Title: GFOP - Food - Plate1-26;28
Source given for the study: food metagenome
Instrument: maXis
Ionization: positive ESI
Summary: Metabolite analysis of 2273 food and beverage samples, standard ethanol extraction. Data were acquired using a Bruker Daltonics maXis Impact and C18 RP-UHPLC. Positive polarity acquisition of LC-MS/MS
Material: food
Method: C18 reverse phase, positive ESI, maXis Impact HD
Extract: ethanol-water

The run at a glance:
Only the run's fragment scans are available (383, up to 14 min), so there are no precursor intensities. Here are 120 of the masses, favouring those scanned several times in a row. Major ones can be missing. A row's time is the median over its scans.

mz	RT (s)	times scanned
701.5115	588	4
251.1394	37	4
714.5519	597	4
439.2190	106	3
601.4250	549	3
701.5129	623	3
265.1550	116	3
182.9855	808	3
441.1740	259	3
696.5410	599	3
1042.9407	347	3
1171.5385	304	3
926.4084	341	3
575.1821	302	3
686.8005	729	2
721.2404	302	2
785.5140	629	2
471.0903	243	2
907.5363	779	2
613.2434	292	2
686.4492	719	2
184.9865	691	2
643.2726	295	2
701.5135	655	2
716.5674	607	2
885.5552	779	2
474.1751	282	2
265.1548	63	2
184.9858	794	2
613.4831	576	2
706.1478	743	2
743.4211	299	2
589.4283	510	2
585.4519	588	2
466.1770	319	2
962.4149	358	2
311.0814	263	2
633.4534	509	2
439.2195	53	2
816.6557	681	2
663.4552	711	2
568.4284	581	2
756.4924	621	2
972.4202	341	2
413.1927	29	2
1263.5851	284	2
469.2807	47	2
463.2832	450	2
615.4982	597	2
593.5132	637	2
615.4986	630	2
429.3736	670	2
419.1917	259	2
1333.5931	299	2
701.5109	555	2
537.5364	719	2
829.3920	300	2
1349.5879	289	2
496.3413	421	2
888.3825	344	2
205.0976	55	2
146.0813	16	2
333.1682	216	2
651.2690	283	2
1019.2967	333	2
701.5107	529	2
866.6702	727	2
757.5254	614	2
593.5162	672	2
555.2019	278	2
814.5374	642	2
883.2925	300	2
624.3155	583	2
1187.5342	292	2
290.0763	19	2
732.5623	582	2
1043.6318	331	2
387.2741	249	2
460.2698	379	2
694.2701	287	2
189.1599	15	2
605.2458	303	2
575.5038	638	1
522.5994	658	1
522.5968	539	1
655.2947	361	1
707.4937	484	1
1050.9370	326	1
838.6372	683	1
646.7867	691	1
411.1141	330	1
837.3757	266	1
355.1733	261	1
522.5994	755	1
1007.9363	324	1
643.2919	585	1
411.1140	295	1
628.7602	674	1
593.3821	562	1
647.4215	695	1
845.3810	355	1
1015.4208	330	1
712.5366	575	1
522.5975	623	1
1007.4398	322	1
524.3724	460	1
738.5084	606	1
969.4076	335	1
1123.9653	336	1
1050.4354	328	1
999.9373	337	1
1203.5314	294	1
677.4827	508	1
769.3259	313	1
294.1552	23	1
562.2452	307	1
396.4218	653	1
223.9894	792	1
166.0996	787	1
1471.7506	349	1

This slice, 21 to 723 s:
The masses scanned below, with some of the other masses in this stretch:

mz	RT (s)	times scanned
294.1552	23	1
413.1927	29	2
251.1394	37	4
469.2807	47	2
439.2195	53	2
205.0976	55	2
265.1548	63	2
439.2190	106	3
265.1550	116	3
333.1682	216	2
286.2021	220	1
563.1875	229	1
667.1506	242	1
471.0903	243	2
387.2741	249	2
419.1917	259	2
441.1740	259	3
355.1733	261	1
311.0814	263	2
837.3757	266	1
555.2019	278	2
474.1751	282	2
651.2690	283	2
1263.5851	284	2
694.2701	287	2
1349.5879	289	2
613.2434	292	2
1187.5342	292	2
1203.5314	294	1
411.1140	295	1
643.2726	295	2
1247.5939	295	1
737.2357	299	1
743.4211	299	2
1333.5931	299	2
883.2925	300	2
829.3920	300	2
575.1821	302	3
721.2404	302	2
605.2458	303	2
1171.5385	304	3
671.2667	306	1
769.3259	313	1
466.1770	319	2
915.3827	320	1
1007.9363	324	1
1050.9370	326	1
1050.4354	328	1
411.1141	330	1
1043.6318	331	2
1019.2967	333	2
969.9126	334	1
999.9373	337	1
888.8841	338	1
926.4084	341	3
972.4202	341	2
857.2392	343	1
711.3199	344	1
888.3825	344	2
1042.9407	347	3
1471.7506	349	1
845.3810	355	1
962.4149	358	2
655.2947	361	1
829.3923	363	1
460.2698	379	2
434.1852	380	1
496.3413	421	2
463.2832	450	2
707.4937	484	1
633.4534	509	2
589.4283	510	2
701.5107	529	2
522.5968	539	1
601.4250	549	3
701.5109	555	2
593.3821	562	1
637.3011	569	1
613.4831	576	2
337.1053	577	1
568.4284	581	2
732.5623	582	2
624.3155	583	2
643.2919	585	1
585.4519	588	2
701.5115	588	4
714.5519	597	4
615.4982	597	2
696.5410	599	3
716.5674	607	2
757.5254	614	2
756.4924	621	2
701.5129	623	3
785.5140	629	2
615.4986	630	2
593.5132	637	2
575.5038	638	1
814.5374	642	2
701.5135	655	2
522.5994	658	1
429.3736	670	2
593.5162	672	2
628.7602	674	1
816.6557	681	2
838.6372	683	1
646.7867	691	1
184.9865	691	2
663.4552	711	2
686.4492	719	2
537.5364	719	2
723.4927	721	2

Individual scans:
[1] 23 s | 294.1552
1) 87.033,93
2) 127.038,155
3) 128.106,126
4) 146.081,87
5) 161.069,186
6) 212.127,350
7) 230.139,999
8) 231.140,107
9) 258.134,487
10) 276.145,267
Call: Tentatively CC(C)CC(NC(C=O)C(O)C(O)C(O)CO)C(=O)O or a related isomer (C12H23NO7, [M+H]+). A better scan would help confirm this.
Fragment ions: m/z 276.145 C12H22NO6+ (H2O lost); m/z 258.134 C12H20NO5+ (2 H2O lost); m/z 230.139 C11H20NO4+ (CH2O2 + H2O lost); m/z 146.081 C6H12NO3+ (C6H12O4 lost)

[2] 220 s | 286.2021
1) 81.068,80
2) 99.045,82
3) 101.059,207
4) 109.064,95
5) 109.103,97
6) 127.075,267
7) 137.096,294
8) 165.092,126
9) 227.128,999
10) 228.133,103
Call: Ion formula probably C15H28NO4+. Another ion of the same compound would help confirm this.
Fragment ions: m/z 227.128 C12H19O4+ (C3H9N lost); m/z 137.096 C9H13O+ (C6H15NO3 lost); m/z 127.075 C7H11O2+ (C8H17NO2 lost); m/z 99.045 C5H7O2+ (C10H21NO2 lost)

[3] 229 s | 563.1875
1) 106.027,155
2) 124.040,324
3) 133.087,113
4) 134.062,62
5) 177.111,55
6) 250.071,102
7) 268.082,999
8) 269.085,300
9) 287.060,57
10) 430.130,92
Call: Ion formula probably C26H31N2O12+.
Chance of each structure for C26H30N2O12 [M+H]+: N#CC(OC1OC(COC2OC(COC(=O)c3cccnc3)C(O)C(O)C2O)C(O)C(O)C1O)c1ccccc1, p=0.29; something else, p=0.71
Fragment ions: m/z 430.130 C25H20NO6+; m/z 268.082 C12H14NO6+; m/z 250.071 C12H12NO5+; m/z 124.040 C6H6NO2+

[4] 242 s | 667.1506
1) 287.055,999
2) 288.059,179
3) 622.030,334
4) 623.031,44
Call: Tentatively Luteolin 7-O-(2-apiosyl-6-malonyl)-glucoside, O=C(O)CC(=O)OCC1OC(Oc2cc(O)c3c(=O)cc(-c4ccc(O)c(O)c4)oc3c2)C(OC2OCC(O)(CO)C2O)C(O)C1O or a related isomer (C29H30O18, [M+H]+). Class: Flavonoids.
Chance of each structure: Luteolin 7-O-(2-apiosyl-6-malonyl)-glucoside, O=C(O)CC(=O)OCC1OC(Oc2cc(O)c3c(=O)cc(-c4ccc(O)c(O)c4)oc3c2)C(OC2OCC(O)(CO)C2O)C(O)C1O as [M+H]+, p=0.32; Cyanidin 3-(6''-malonylsambubioside), O=C(O)CC(=O)OCC1OC(Oc2cc3c(O)cc(O)cc3[o+]c2-c2ccc(O)c(O)c2)C(OC2OCC(O)C(O)C2O)C(O)C1O as [M]+, p=0.08; something else, p=0.60
Fragment ions: m/z 287.055 C15H11O6+

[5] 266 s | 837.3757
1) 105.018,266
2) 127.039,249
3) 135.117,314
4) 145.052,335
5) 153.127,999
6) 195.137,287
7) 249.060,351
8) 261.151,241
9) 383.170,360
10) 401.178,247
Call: Ion formula probably C38H61O20+.
Fragment ions: m/z 383.170 C19H27O8+; m/z 249.060 C9H13O8+; m/z 153.127 C10H17O+; m/z 135.117 C10H15+; m/z 127.039 C6H7O3+; m/z 105.018 C3H5O4+

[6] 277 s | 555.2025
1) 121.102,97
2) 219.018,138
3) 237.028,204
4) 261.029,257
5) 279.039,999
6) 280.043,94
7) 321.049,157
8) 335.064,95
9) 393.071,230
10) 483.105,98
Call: Small ions: 121.102 C9H13+.

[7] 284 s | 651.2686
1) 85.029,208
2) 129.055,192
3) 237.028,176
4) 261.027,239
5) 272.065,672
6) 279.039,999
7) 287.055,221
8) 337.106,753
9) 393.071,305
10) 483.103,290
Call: Small ions: 129.055 C6H9O3+, 85.029 C4H5O2+.

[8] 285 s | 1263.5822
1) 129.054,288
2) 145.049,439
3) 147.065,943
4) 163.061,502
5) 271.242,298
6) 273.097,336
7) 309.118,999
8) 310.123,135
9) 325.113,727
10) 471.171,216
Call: Tentatively C=CC(C)(CCC=C(C)CCC=C(C)CCC=C(C)COC1OC(COC2OC(C)C(O)C(O)C2O)C(O)C(O)C1OC1OC(CO)C(O)C(O)C1O)OC1OC(CO)C(OC2OC(CO)C(O)C(O)C2O)C(O)C1OC1OC(CO)C(O)C(O)C1O or a related isomer (C56H94O31, [M+H]+). Class: Prenol lipids.
Fragment ions: m/z 471.171 C18H31O14+; m/z 325.113 C12H21O10+; m/z 309.118 C12H21O9+; m/z 273.097 C12H17O7+; m/z 271.242 C20H31+; m/z 163.061 C6H11O5+; m/z 147.065 C6H11O4+; m/z 145.049 C6H9O4+; m/z 129.054 C6H9O3+

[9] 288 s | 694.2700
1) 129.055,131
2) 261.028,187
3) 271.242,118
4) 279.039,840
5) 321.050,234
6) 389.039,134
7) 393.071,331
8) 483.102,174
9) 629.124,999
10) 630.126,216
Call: Small ions: 129.055 C6H9O3+.

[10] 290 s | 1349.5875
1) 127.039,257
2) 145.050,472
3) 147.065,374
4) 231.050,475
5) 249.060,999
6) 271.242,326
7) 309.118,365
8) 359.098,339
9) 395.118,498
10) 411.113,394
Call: Small ions: 147.065 C6H11O4+, 145.050 C6H9O4+, 127.039 C6H7O3+.

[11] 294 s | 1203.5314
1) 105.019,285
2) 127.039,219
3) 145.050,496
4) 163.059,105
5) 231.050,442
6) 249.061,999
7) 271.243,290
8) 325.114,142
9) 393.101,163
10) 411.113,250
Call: Small ions: 145.050 C6H9O4+, 127.039 C6H7O3+, 105.019 C3H5O4+.

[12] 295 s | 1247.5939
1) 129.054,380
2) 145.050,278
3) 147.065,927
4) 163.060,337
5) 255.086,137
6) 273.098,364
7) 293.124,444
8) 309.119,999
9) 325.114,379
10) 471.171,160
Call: Tentatively C=CC(C)(CCC=C(C)CCC=C(C)CCC=C(C)COC1OC(COC2OC(C)C(O)C(O)C2O)C(OC2OC(C)C(OC3OC(CO)C(O)C(O)C3O)C(O)C2O)C(O)C1O)OC1OC(CO)C(O)C(O)C1OC1OC(CO)C(O)C(O)C1O or a related isomer (C56H94O30, [M+H]+). Class: Prenol lipids.
Fragment ions: m/z 471.171 C18H31O14+; m/z 325.114 C12H21O10+; m/z 309.119 C12H21O9+; m/z 293.124 C12H21O8+; m/z 273.098 C12H17O7+; m/z 255.086 C12H15O6+; m/z 163.060 C6H11O5+; m/z 147.065 C6H11O4+; m/z 145.050 C6H9O4+; m/z 129.054 C6H9O3+

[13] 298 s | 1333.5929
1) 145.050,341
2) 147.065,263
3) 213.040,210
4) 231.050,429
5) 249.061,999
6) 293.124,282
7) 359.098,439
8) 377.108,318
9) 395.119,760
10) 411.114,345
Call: Small ions: 147.065 C6H11O4+, 145.050 C6H9O4+.

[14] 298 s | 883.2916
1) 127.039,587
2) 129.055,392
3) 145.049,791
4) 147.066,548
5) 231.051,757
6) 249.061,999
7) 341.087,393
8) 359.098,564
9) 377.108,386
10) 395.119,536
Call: Ion formula probably C33H55O27+.
Fragment ions: m/z 395.119 C15H23O12+; m/z 377.108 C15H21O11+; m/z 359.098 C15H19O10+; m/z 341.087 C15H17O9+; m/z 249.061 C9H13O8+; m/z 231.051 C9H11O7+; m/z 147.066 C6H11O4+; m/z 145.049 C6H9O4+; m/z 129.055 C6H9O3+; m/z 127.039 C6H7O3+

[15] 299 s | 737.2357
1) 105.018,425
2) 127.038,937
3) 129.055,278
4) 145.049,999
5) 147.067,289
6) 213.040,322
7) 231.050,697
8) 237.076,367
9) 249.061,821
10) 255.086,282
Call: C27H45O23+; most likely C27H44O23 as [M+H]+. No structure assigned. Class: Organooxygen compounds.
Fragment ions: m/z 255.086 C12H15O6+; m/z 249.061 C9H13O8+; m/z 237.076 C12H13O5+; m/z 231.050 C9H11O7+; m/z 213.040 C9H9O6+; m/z 145.049 C6H9O4+; m/z 129.055 C6H9O3+; m/z 127.038 C6H7O3+; m/z 105.018 C3H5O4+

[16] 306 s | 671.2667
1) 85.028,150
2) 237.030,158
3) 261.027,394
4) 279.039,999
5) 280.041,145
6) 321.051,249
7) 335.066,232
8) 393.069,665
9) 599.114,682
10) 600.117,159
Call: Small ions: 85.028 C4H5O2+.

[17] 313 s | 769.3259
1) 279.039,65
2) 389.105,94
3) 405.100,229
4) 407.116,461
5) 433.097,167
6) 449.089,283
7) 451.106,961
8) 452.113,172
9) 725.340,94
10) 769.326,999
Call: C35H54NaO17+; most likely C35H54O17 as [M+Na]+. No structure assigned.
Fragment ions: m/z 769.326 C35H54NaO17+ precursor; m/z 451.106 C15H24NaO14+; m/z 449.089 C15H22NaO14+; m/z 407.116 C14H24NaO12+; m/z 405.100 C14H22NaO12+; m/z 389.105 C14H22NaO11+

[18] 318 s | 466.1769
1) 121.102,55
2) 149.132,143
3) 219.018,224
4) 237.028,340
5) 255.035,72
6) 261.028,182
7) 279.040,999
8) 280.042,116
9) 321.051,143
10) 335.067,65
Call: Small ions: 149.132 C11H17+, 121.102 C9H13+.

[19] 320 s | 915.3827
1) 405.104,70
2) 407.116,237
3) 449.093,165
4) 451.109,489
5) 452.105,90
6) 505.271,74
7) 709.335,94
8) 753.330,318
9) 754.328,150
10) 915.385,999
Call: Neutral losses: C6H10O5 to 753.330.

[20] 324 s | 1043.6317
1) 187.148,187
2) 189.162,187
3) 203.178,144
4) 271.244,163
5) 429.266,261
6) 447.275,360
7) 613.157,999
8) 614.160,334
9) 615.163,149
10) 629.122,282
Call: No confident match or formula.

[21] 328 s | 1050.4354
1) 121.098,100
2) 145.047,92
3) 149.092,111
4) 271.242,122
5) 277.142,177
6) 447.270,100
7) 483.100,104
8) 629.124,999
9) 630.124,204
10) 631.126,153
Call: Small ions: 149.092 C5H13N2O3+.

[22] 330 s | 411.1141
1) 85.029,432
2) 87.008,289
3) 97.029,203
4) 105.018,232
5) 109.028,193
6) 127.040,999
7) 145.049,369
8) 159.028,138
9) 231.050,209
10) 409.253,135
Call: Ion formula probably C15H23O13+.
Chance of each structure for C15H24O14 [M+H-H2O]+: O=C(O)CC(=O)OCC1OC(OC2C(CO)OC(O)C(O)C2O)C(O)C(O)C1O (in silico), p=0.11; O=C(O)CC(=O)OCC1OC(OCC2OC(O)C(O)C(O)C2O)C(O)C(O)C1O (in silico), p=0.06; something else, p=0.83
Fragment ions: m/z 231.050 C9H11O7+ (C6H12O6 lost); m/z 159.028 C6H7O5+; m/z 145.049 C6H9O4+; m/z 127.040 C6H7O3+; m/z 109.028 C6H5O2+; m/z 105.018 C3H5O4+; m/z 97.029 C5H5O2+; m/z 87.008 C3H3O3+; m/z 85.029 C4H5O2+

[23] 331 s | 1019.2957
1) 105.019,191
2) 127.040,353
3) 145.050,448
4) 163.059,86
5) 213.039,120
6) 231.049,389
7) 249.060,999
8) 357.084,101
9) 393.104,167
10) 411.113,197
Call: Small ions: 145.050 C6H9O4+, 127.040 C6H7O3+, 105.019 C3H5O4+.

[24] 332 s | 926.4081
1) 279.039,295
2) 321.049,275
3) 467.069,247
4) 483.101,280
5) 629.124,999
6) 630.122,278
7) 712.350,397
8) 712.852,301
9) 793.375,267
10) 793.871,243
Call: Not annotated.

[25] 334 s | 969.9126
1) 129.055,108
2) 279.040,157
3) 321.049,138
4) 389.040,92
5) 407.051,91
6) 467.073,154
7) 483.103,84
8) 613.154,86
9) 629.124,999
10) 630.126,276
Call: Small ions: 129.055 C6H9O3+.

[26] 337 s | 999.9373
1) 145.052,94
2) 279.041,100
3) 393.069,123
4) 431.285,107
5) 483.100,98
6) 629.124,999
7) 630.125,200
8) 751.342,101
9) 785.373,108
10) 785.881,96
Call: No confident match or formula.

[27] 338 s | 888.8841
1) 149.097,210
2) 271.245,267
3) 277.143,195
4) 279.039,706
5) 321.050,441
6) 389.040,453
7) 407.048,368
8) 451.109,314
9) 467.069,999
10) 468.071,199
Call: Small ions: 149.097 C10H13O+.

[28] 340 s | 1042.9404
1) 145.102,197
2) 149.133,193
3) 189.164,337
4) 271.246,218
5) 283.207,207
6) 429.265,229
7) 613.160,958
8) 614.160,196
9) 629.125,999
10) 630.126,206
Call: Small ions: 149.133 C11H17+.

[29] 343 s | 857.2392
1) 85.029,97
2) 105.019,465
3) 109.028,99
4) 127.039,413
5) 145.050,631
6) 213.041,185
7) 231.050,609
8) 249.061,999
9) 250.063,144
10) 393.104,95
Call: Small ions: 145.050 C6H9O4+, 127.039 C6H7O3+, 105.019 C3H5O4+, 85.029 C4H5O2+.

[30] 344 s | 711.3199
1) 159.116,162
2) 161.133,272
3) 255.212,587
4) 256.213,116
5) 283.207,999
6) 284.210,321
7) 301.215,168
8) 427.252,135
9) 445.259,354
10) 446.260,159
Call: Ion formula probably C35H51O15+.

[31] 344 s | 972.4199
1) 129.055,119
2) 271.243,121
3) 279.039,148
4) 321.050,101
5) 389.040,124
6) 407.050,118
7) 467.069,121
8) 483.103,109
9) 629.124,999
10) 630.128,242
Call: Small ions: 129.055 C6H9O3+.

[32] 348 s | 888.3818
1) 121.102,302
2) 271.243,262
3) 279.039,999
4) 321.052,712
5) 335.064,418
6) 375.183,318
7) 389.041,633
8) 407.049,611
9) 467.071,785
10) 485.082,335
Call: Small ions: 121.102 C9H13+.

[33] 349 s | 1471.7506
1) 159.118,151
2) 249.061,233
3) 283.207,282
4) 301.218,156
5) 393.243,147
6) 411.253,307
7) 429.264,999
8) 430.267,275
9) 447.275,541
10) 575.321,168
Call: Unassigned.

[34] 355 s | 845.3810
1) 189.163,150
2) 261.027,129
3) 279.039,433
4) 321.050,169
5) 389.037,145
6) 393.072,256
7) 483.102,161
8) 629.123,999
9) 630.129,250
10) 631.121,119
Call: Unknown.

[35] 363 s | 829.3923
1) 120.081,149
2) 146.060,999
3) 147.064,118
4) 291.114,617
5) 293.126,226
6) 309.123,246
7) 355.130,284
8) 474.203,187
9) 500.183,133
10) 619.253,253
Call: Small ions: 120.081 C8H10N+.

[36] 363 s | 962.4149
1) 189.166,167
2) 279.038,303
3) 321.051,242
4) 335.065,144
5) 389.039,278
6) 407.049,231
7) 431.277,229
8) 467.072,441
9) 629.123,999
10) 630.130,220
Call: No confident match or formula.

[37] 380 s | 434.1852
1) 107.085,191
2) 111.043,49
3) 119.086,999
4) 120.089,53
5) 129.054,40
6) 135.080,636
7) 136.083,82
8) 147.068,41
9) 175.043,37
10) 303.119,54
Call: Small ions: 135.080 C9H11O+, 119.086 C9H11+.

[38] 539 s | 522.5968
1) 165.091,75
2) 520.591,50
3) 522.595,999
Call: Ion formula C36H76N+; adduct and structure open. A better scan would help confirm this.

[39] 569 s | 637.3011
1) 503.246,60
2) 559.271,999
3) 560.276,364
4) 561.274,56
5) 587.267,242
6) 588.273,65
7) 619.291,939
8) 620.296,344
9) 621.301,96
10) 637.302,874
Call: C37H41N4O6+; most likely C37H40N4O6 as [M+H]+. No structure assigned. Class: Tetrapyrroles and derivatives. A better scan would help confirm this.
Fragment ions: m/z 637.302 C37H41N4O6+ precursor; m/z 619.291 C37H39N4O5+ (H2O lost); m/z 587.267 C36H35N4O4+; m/z 559.271 C35H35N4O3+ (C2H6O3 lost); m/z 503.246 C32H31N4O2+ (C5H10O4 lost)

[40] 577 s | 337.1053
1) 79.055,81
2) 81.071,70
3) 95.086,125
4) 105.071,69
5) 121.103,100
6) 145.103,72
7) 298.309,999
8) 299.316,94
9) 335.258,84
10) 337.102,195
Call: Ion formula probably C18H18NaO5+. The call may need more than this one scan. Much of the strong signal is not assigned to this ion.

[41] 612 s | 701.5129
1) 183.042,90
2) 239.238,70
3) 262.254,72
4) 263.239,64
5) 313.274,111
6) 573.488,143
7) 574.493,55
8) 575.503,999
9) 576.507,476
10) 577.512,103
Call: Tentatively 1-palmitoyl-2-linoleoyl-glycero-3-phosphoethanol, CCCCCC=CCC=CCCCCCCCC(=O)OC(COC(=O)CCCCCCCCCCCCCCC)COP(=O)(O)OCC or a related isomer (C39H73O8P, [M+H]+). Class: Glycerophospholipids.
Fragment ions: m/z 575.503 C37H67O4+ (C2H7O4P lost); m/z 573.488 C37H65O4+; m/z 313.274 C19H37O3+; m/z 239.238 C16H31O+; m/z 183.042 C5H12O5P+

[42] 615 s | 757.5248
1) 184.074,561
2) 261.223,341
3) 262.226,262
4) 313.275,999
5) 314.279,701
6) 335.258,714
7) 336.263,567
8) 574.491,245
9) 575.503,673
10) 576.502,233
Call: Not annotated.

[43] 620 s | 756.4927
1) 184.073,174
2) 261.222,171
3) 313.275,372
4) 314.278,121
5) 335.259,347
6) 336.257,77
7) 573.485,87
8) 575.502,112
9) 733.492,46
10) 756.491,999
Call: No confident match or formula.

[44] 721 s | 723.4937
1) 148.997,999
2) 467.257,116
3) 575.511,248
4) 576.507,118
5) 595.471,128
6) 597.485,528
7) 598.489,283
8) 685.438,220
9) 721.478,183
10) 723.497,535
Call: Tentatively CCCCCC=CCC=CCCCCCCCC(=O)OCC(COP(=O)(O)OCC)OC(=O)CCCCCCCCCCCCCCC or a related isomer (C39H73O8P, [M+Na]+). Class: Glycerophospholipids.
Fragment ions: m/z 723.497 C39H73NaO8P+ precursor; m/z 148.997 C2H7NaO4P+

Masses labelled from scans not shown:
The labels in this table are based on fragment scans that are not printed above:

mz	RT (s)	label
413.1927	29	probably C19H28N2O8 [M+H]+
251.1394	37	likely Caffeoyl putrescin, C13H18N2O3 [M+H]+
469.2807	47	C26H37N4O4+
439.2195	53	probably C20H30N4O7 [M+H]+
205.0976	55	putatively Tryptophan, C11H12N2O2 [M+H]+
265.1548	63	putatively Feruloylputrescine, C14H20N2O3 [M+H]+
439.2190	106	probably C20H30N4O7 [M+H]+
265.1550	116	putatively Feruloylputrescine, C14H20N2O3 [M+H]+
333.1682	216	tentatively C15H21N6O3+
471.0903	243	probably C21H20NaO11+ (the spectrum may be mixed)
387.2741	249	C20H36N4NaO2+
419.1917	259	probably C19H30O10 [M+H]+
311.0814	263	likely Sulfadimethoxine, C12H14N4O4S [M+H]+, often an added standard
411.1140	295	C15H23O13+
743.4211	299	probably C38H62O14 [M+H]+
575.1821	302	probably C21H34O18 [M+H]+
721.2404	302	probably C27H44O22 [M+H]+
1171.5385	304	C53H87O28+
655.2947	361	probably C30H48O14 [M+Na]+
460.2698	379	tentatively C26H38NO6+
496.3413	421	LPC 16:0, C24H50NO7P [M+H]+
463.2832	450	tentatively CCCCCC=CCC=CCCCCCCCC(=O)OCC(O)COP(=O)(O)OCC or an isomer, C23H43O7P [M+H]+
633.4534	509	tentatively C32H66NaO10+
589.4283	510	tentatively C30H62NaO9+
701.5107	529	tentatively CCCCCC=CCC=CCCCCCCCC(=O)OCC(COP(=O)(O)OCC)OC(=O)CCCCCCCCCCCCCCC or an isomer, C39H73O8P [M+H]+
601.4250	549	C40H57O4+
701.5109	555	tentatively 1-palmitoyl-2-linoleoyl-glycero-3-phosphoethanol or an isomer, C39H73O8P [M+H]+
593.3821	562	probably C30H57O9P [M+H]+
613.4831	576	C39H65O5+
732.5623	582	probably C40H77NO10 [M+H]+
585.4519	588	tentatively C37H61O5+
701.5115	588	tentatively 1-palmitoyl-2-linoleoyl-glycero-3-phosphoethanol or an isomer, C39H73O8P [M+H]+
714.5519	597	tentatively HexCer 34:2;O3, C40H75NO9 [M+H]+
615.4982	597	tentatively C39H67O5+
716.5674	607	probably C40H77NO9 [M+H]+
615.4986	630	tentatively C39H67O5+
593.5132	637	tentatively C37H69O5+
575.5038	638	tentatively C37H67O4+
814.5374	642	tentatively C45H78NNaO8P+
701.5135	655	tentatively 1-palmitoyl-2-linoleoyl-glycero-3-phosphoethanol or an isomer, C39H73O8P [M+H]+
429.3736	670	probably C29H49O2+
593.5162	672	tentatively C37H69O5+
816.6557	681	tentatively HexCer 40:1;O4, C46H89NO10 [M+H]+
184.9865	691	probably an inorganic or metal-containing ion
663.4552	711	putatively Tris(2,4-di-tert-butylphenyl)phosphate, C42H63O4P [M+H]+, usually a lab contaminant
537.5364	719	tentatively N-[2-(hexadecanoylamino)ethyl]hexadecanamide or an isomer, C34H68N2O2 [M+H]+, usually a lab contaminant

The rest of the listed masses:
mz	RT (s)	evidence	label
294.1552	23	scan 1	tentatively CC(C)CC(NC(C=O)C(O)C(O)C(O)CO)C(=O)O or an isomer, C12H23NO7 [M+H]+
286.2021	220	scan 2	tentatively C15H28NO4+
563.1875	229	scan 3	tentatively C26H31N2O12+
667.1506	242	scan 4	tentatively Luteolin 7-O-(2-apiosyl-6-malonyl)-glucoside or an isomer, C29H30O18 [M+H]+
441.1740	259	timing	probably [M+Na]+ of the molecule that gives 419.1917 (C19H30O10)
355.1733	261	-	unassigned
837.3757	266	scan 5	tentatively C38H61O20+
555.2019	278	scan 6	unassigned
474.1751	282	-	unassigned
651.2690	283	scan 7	unassigned
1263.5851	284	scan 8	tentatively C=CC(C)(CCC=C(C)CCC=C(C)CCC=C(C)COC1OC(COC2OC(C)C(O)C(O)C2O)C(O)C(O)C1OC1OC(CO)C(O)C(O)C1O)OC1OC(CO)C(OC2OC(CO)C(O)C(O)C2O)C(O)C1OC1OC(CO)C(O)C(O)C1O or an isomer, C56H94O31 [M+H]+
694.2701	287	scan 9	unassigned
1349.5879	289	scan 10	unassigned
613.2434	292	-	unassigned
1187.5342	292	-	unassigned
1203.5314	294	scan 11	unassigned
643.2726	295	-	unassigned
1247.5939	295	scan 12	tentatively C=CC(C)(CCC=C(C)CCC=C(C)CCC=C(C)COC1OC(COC2OC(C)C(O)C(O)C2O)C(OC2OC(C)C(OC3OC(CO)C(O)C(O)C3O)C(O)C2O)C(O)C1O)OC1OC(CO)C(O)C(O)C1OC1OC(CO)C(O)C(O)C1O or an isomer, C56H94O30 [M+H]+
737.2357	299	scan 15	probably C27H44O23 [M+H]+
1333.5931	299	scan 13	unassigned
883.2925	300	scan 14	tentatively C33H55O27+
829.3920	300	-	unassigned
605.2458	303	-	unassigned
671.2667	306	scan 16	unassigned
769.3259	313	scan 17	probably C35H54O17 [M+Na]+
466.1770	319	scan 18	unassigned
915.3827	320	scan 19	unassigned
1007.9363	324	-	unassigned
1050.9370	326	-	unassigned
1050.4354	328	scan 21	unassigned
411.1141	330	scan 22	tentatively C15H23O13+
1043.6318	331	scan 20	unassigned
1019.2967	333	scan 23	unassigned
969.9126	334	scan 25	unassigned
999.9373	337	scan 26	unassigned
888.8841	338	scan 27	unassigned
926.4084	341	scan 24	unassigned
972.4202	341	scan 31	unassigned
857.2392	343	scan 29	unassigned
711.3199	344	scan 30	tentatively C35H51O15+
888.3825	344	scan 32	unassigned
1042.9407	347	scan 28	unassigned
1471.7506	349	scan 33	unassigned
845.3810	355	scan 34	unassigned
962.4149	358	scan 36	unassigned
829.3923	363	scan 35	unassigned
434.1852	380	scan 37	unassigned
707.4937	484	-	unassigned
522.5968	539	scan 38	probably C36H76N+
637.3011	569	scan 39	probably C37H40N4O6 [M+H]+
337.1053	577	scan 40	tentatively C18H18NaO5+ (the spectrum may be mixed)
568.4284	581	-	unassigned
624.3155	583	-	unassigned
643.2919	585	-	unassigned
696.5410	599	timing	probably [M+H-H2O]+ of the molecule that gives 714.5519 (tentatively HexCer 34:2;O3)
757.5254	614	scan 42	unassigned
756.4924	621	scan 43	unassigned
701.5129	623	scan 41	tentatively 1-palmitoyl-2-linoleoyl-glycero-3-phosphoethanol or an isomer, C39H73O8P [M+H]+
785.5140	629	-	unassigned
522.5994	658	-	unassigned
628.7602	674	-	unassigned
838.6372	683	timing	probably [M+Na]+ of the molecule that gives 816.6557 (tentatively HexCer 40:1;O4)
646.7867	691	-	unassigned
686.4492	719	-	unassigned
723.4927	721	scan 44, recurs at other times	tentatively CCCCCC=CCC=CCCCCCCCC(=O)OCC(COP(=O)(O)OCC)OC(=O)CCCCCCCCCCCCCCC or an isomer, C39H73O8P [M+Na]+ (perhaps background, or a peak's tail)

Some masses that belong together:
- At 259 s, 2 masses probably come from one molecule, C19H30O10: 419.1917 [M+H]+ and 441.1740 [M+Na]+.
- At 597 s, 2 masses probably come from one molecule, tentatively HexCer 34:2;O3 (C40H75NO9): 714.5519 [M+H]+ and 696.5410 [M+H-H2O]+.
- At 681 s, 2 masses probably come from one molecule, tentatively HexCer 40:1;O4 (C46H89NO10): 816.6557 [M+H]+ and 838.6372 [M+Na]+.